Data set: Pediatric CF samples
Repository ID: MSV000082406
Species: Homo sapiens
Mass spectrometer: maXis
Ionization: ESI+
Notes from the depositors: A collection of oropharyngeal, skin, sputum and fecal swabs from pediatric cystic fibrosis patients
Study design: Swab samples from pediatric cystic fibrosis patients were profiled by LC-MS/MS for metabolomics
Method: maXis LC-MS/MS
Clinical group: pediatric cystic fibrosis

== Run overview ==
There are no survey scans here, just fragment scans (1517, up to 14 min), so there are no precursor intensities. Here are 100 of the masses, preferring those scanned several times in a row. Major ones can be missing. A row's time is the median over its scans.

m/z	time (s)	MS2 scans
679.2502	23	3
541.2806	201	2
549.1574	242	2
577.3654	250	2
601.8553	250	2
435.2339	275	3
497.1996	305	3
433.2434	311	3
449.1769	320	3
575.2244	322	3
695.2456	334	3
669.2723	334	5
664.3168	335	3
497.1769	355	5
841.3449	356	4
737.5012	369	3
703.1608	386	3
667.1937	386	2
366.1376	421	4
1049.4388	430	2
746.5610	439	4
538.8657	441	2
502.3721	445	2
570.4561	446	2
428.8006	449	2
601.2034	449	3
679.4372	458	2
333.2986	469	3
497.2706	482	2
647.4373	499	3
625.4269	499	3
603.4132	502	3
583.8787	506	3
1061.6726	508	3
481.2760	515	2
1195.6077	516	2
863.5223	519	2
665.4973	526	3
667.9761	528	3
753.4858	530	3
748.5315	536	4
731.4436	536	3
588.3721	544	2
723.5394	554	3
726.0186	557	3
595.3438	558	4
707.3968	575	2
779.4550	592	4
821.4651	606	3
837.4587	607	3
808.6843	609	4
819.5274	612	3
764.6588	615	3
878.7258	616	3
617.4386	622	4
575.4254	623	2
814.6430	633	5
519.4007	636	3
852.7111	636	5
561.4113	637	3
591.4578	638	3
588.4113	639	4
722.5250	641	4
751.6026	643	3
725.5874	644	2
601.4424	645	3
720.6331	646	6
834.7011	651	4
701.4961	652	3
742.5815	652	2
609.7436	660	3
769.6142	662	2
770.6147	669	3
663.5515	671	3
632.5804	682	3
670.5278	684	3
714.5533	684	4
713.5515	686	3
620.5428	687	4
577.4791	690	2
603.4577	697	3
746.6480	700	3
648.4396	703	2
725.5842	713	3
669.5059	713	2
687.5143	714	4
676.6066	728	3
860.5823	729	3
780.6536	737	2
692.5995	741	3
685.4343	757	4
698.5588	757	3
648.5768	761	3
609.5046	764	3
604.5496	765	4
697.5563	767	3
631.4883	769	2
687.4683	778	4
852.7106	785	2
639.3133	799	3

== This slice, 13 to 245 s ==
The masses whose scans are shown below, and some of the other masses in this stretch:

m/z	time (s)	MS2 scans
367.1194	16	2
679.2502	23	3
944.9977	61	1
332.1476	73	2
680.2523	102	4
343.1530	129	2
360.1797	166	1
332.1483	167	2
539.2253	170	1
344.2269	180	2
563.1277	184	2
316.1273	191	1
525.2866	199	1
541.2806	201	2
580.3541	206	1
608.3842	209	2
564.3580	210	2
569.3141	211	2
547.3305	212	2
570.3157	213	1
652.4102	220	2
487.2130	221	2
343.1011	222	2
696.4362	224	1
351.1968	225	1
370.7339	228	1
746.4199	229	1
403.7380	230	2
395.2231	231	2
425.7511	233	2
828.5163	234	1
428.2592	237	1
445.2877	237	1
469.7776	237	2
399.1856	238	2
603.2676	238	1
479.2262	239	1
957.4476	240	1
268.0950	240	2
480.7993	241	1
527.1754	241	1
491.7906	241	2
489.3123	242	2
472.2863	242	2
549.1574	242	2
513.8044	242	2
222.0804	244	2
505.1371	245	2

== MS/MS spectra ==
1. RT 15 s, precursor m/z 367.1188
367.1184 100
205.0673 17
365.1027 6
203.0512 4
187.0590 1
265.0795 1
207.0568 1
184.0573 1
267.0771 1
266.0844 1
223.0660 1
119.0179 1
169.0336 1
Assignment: [M+Na]+ of C12H24O11; a weak lead is maltitol, OCC(O)C(O)C(OC1OC(CO)C(O)C(O)C1O)C(O)CO or something close to it. (p = 0.50).
Annotated peaks: 169.0336: C4H9O7+; 187.0590: C8H11O5+; 203.0512: C6H12NaO6+; 205.0673: C6H14NaO6+; 367.1184: C12H24NaO11+ (precursor)

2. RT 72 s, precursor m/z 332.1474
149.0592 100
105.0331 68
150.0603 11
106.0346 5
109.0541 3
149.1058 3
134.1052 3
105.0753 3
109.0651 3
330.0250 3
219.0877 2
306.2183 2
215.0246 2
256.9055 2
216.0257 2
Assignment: C18H18O5, seen as [M+NH4]+; assigned to Diethylene glycol dibenzoate, O=C(OCCOCCOC(=O)c1ccccc1)c1ccccc1. (p = 0.91). Class: Benzene and substituted derivatives. This scan alone may not settle the call.
Annotated peaks: 105.0331: C7H5O+ benzoyl; 149.0592: C9H9O2+ (*CCOC(=O)c1ccccc1)
Candidates for C18H18O5 [M+NH4]+, with the chance of each: 91% Diethylene glycol dibenzoate, O=C(OCCOCCOC(=O)c1ccccc1)c1ccccc1; 9% something else

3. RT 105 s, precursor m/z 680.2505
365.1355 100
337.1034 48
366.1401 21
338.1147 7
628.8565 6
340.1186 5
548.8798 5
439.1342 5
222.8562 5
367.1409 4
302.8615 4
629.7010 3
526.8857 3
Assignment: Candidate ion formulas, none certain: C30H43NNaO15+ 0.58. The first would be C30H43NO15 as [M+Na]+. If C30H43NNaO15+: peaks explained: 439.1342 C22H24NaO8+, 340.1186 C19H18NO5+, 337.1034 C18H18NaO5+.

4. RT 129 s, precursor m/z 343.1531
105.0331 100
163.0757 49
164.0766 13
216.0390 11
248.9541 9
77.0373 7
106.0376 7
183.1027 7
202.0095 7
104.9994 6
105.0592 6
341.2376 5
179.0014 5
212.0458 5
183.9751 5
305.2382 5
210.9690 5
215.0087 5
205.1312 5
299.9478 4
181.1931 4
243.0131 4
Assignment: [M+H]+ of C20H22O5; best candidate, uncertain: Di(propylene glycol) dibenzoate, CC(COCC(C)OC(=O)c1ccccc1)OC(=O)c1ccccc1. (p = 0.57).
Annotated peaks: 105.0331: C7H5O+; 163.0757: C10H11O2+
Candidates for C20H22O5 [M+H]+, with the chance of each: 57% Di(propylene glycol) dibenzoate, CC(COCC(C)OC(=O)c1ccccc1)OC(=O)c1ccccc1; 14% 3-(2-benzoyloxypropoxy)propyl benzoate, CC(COCCCOC(=O)c1ccccc1)OC(=O)c1ccccc1; 12% 2-(2-benzoyloxypropoxy)propyl benzoate, CC(COC(=O)c1ccccc1)OCC(C)OC(=O)c1ccccc1; 17% something else

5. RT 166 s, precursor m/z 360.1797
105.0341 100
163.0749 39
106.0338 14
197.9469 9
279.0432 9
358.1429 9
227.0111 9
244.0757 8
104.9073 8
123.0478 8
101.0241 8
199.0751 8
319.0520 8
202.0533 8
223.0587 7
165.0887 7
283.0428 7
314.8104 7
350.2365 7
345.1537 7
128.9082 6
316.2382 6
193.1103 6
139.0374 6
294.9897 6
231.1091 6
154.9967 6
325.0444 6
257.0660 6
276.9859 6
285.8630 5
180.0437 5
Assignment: Ion formula probably C20H26NO5+. (p = 0.57).
Annotated peaks: 105.0341: C7H5O+; 163.0749: C10H11O2+; 199.0751: C13H11O2+; 223.0587: C11H11O5+; 244.0757: C17H10NO+

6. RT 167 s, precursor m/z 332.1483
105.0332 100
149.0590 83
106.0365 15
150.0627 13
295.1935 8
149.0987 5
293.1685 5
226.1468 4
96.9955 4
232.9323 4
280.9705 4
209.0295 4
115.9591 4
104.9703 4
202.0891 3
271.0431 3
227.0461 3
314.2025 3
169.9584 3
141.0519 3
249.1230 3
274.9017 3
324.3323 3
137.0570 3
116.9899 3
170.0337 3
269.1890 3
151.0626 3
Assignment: Ion formula C18H22NO5+; adduct and structure open. This scan alone may not settle the call. (p = 0.93).
Annotated peaks: 105.0332: C7H5O+; 149.0590: C9H9O2+

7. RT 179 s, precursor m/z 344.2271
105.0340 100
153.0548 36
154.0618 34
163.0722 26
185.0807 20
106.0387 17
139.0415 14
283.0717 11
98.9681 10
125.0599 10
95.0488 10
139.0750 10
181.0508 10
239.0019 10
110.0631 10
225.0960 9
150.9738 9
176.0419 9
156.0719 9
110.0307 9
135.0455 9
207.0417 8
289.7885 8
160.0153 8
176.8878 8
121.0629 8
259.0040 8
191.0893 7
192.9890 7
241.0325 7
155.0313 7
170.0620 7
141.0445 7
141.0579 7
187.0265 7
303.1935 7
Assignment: [M+NH4]+ of C14H30O8; best candidate, uncertain: heptaethylene glycol, OCCOCCOCCOCCOCCOCCOCCO. This scan alone may not settle the call. (p = 0.55).
Annotated peaks: 95.0488: C6H7O+; 105.0340: C7H5O+; 125.0599: C7H9O2+; 139.0750: C8H11O2+; 153.0548: C8H9O3+; 154.0618: C8H10O3+•; 185.0807: C9H13O4+
Candidates for C14H30O8 [M+NH4]+, with the chance of each: 55% heptaethylene glycol, OCCOCCOCCOCCOCCOCCOCCO; 45% something else

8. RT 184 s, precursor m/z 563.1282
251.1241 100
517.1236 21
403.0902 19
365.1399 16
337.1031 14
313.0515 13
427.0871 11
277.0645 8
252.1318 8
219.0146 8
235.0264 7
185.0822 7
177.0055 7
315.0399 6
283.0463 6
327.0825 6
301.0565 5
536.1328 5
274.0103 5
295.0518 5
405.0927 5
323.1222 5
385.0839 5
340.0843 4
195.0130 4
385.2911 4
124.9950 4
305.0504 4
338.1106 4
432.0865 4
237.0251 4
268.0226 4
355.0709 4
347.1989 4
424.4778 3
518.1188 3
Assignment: Candidate ion formulas, none certain: C28H23N2O11+ 0.43. Losses from the precursor: CH2O2 to 517.1236.

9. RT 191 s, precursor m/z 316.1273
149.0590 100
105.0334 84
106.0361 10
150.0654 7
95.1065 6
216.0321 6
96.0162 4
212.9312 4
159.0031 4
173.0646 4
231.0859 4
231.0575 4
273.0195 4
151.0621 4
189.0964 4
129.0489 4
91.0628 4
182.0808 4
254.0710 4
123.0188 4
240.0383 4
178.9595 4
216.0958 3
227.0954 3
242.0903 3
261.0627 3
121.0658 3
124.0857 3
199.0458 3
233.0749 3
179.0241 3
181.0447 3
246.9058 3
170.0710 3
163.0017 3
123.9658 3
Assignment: Candidate ion formulas, none certain: C16H18N3O4+ 0.18.

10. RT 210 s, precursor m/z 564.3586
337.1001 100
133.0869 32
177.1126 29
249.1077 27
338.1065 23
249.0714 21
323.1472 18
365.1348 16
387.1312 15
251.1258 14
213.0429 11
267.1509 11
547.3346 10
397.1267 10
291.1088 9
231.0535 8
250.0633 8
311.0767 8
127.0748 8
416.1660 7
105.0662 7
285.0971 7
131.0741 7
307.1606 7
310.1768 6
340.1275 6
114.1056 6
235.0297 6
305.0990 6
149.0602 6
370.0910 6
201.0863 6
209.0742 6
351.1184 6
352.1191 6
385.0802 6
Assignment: Ion formula C24H54NO13+; adduct and structure open. This scan alone may not settle the call.

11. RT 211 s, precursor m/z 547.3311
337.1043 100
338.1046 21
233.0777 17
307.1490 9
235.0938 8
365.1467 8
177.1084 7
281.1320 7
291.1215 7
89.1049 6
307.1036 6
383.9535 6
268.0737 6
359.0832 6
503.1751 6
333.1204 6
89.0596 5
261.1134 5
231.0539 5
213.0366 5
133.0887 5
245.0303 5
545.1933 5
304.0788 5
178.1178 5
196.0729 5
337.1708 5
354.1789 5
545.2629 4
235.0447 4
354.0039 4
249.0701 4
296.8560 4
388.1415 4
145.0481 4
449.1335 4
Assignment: Ion formula probably C24H51O13+. This ion alone may not settle the call. Some main peaks are unassigned, so the spectrum may be mixed.

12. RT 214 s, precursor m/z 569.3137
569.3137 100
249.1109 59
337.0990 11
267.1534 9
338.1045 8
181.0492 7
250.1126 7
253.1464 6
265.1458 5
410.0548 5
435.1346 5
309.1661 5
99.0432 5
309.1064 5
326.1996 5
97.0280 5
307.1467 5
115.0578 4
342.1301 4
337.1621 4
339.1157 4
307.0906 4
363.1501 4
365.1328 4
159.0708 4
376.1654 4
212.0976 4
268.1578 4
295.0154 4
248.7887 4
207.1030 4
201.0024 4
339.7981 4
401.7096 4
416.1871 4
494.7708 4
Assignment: [M+Na]+ of C24H50O13; best candidate, uncertain: dodecaethylene glycol, OCCOCCOCCOCCOCCOCCOCCOCCOCCOCCOCCOCCO. This ion alone may not settle the call. (p = 0.55).
Annotated peaks: 97.0280: C5H5O2+; 99.0432: C5H7O2+; 181.0492: C9H9O4+; 201.0024: C7H5O7+; 249.1109: C14H17O4+; 363.1501: C12H27O12+; 569.3137: C24H50NaO13+ (precursor)

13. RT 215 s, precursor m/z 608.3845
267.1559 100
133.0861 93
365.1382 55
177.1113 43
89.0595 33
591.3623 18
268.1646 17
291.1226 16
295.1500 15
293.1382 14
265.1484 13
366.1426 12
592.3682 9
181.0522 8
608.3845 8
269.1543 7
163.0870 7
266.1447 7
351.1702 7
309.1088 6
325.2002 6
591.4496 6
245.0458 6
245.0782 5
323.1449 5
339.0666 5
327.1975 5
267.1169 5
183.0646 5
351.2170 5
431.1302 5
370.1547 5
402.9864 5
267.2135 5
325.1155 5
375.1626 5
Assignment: Ion formula probably C26H58NO14+. This scan alone may not settle the call.

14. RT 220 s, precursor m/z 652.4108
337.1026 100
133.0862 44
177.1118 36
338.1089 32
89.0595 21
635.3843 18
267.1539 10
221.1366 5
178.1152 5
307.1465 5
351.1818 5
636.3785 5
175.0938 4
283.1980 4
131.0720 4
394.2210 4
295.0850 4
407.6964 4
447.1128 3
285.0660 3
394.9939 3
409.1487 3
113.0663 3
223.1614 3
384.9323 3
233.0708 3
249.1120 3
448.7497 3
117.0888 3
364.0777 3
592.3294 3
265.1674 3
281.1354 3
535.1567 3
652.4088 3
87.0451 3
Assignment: Ion formula probably C28H62NO15+.

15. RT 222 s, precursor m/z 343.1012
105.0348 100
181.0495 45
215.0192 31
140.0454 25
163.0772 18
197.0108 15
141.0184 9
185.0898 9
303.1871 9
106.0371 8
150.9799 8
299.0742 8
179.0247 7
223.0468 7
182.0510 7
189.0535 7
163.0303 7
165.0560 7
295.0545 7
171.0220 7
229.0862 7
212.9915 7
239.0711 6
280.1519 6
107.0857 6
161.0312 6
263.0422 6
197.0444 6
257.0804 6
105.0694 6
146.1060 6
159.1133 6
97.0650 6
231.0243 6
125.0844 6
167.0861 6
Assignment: Ion formula C15H19O9+; adduct and structure open. This scan alone may not settle the call.

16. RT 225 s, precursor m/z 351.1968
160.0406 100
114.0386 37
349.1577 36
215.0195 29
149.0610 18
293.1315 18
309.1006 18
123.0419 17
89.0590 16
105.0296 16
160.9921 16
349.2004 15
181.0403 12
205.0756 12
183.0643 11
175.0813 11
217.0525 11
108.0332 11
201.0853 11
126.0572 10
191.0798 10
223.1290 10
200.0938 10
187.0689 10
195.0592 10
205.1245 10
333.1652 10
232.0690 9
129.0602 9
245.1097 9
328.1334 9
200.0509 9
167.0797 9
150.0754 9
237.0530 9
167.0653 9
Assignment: Fragments with one fitting formula: 89.0590 C4H9O2+. Commonly read as 89.0590 (polyethylene glycol unit), though other structures fit.

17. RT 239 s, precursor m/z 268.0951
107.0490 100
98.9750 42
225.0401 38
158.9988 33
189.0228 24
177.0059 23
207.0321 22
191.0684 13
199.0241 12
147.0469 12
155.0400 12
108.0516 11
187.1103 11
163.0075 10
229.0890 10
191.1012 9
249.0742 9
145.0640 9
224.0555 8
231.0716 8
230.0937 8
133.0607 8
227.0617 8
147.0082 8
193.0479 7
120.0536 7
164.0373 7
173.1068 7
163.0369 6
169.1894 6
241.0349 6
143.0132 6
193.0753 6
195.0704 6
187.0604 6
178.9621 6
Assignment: Ion formula probably C16H14NO3+. This scan alone may not settle the call.

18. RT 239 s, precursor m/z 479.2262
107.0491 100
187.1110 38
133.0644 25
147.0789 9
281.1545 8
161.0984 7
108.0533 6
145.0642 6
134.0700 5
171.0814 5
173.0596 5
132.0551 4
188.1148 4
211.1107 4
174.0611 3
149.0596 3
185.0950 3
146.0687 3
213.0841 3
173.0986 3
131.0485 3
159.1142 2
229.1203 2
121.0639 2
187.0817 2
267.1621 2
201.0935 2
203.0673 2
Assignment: [M+H]+ of C25H34O9; a weak lead is OCC1OC(OC(CCc2ccc(O)cc2)CC(O)CCc2ccc(O)cc2)C(O)C(O)C1O or something close to it. (p = 0.59).
Annotated peaks: 107.0491: C7H7O+; 133.0644: C9H9O+; 145.0642: C10H9O+; 173.0596: C11H9O2+; 187.1110: C13H15O+

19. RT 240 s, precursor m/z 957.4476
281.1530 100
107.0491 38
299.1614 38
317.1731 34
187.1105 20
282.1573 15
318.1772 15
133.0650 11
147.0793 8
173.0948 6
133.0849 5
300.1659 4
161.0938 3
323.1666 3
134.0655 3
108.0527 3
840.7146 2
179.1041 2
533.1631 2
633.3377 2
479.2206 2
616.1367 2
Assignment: Appears at about the same time as scan 18, and together they fit one molecule, C25H34O9, as [M+H]+ there and [2M+H]+ here. So this ion is probably C50H69O18+.
Annotated peaks: 107.0491: C7H7O+; 133.0650: C9H9O+; 133.0849: C6H13O3+; 147.0793: C10H11O+; 173.0948: C12H13O+; 187.1105: C13H15O+; 281.1530: C19H21O2+; 317.1731: C19H25O4+

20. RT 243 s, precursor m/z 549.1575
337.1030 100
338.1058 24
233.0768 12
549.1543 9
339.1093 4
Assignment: [M+Na]+ of C24H30O13; a weak lead is COc1cc(C(=O)OCC2OC(Oc3cc(OC)c(OC)c(OC)c3)C(O)C(O)C2O)cc(OC)c1O or something close to it. This ion alone may not settle the call. (p = 0.52).
Annotated peaks: 233.0768: C11H14NaO4+; 337.1030: C18H18NaO5+; 549.1543: C24H30NaO13+ (precursor)

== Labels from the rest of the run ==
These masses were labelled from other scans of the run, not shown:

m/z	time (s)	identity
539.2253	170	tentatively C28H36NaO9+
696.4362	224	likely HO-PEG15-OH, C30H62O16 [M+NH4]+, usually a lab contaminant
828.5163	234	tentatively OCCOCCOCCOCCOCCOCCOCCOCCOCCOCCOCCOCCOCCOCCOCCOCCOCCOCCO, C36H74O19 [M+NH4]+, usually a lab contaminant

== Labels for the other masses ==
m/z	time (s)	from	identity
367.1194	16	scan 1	tentatively maltitol or an isomer, C12H24O11 [M+Na]+
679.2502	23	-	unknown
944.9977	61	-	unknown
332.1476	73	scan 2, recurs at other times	likely Diethylene glycol dibenzoate, C18H18O5 [M+NH4]+, usually a lab contaminant (perhaps background, or a peak's tail)
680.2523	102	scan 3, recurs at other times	unknown (perhaps background, or a peak's tail)
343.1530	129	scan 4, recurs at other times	tentatively Di(propylene glycol) dibenzoate, C20H22O5 [M+H]+, usually a lab contaminant (perhaps background, or a peak's tail)
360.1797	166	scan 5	tentatively C20H26NO5+
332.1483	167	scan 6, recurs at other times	probably C18H22NO5+ (perhaps background, or a peak's tail)
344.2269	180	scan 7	tentatively heptaethylene glycol, C14H30O8 [M+NH4]+, usually a lab contaminant
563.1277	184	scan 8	unknown
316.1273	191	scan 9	unknown
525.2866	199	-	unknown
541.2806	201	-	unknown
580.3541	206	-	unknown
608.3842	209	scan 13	tentatively C26H58NO14+, in a PEG-type series, so probably a contaminant
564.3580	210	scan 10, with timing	probably [M+NH4]+ of the molecule that gives 569.3141 (tentatively dodecaethylene glycol), usually a lab contaminant
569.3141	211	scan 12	tentatively dodecaethylene glycol, C24H50O13 [M+Na]+, usually a lab contaminant
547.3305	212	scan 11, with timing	probably [M+H]+ of the molecule that gives 569.3141 (tentatively dodecaethylene glycol), usually a lab contaminant
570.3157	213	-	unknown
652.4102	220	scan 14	tentatively C28H62NO15+, in a PEG-type series, so probably a contaminant
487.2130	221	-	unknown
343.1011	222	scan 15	probably C15H19O9+
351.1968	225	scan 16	unknown
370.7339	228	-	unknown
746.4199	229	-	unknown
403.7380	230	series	probably an ethoxylated polymer, one of a series with steps of C2H4O
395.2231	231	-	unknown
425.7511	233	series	probably an ethoxylated polymer, one of a series with steps of C2H4O
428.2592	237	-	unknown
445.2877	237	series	probably an ethoxylated polymer, one of a series with steps of C2H4O
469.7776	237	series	probably an ethoxylated polymer, one of a series with steps of C2H4O
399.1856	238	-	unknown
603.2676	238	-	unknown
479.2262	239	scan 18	tentatively OCC1OC(OC(CCc2ccc(O)cc2)CC(O)CCc2ccc(O)cc2)C(O)C(O)C1O or an isomer, C25H34O9 [M+H]+
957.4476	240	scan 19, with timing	probably [2M+H]+ of the molecule that gives 479.2262 (C25H34O9)
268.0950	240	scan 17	tentatively C16H14NO3+
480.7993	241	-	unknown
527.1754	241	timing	probably [M+H]+ of the molecule that gives 549.1574 (C24H30O13)
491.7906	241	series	probably an ethoxylated polymer, one of a series with steps of C2H4O
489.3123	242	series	probably an ethoxylated polymer, one of a series with steps of C2H4O
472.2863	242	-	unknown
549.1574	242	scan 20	tentatively COc1cc(C(=O)OCC2OC(Oc3cc(OC)c(OC)c(OC)c3)C(O)C(O)C2O)cc(OC)c1O or an isomer, C24H30O13 [M+Na]+
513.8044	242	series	probably an ethoxylated polymer, one of a series with steps of C2H4O
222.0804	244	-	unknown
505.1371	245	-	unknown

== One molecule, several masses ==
- At 211 s, 3 masses probably come from one molecule, tentatively dodecaethylene glycol (C24H50O13), usually a lab contaminant: 569.3141 [M+Na]+, 547.3305 [M+H]+ and 564.3580 [M+NH4]+.
- At 239 s, 2 masses probably come from one molecule, tentatively OCC1OC(OC(CCc2ccc(O)cc2)CC(O)CCc2ccc(O)cc2)C(O)C(O)C1O or an isomer (C25H34O9): 479.2262 [M+H]+ and 957.4476 [2M+H]+.
- At 242 s, 2 masses probably come from one molecule, tentatively COc1cc(C(=O)OCC2OC(Oc3cc(OC)c(OC)c(OC)c3)C(O)C(O)C2O)cc(OC)c1O or an isomer (C24H30O13): 549.1574 [M+Na]+ and 527.1754 [M+H]+.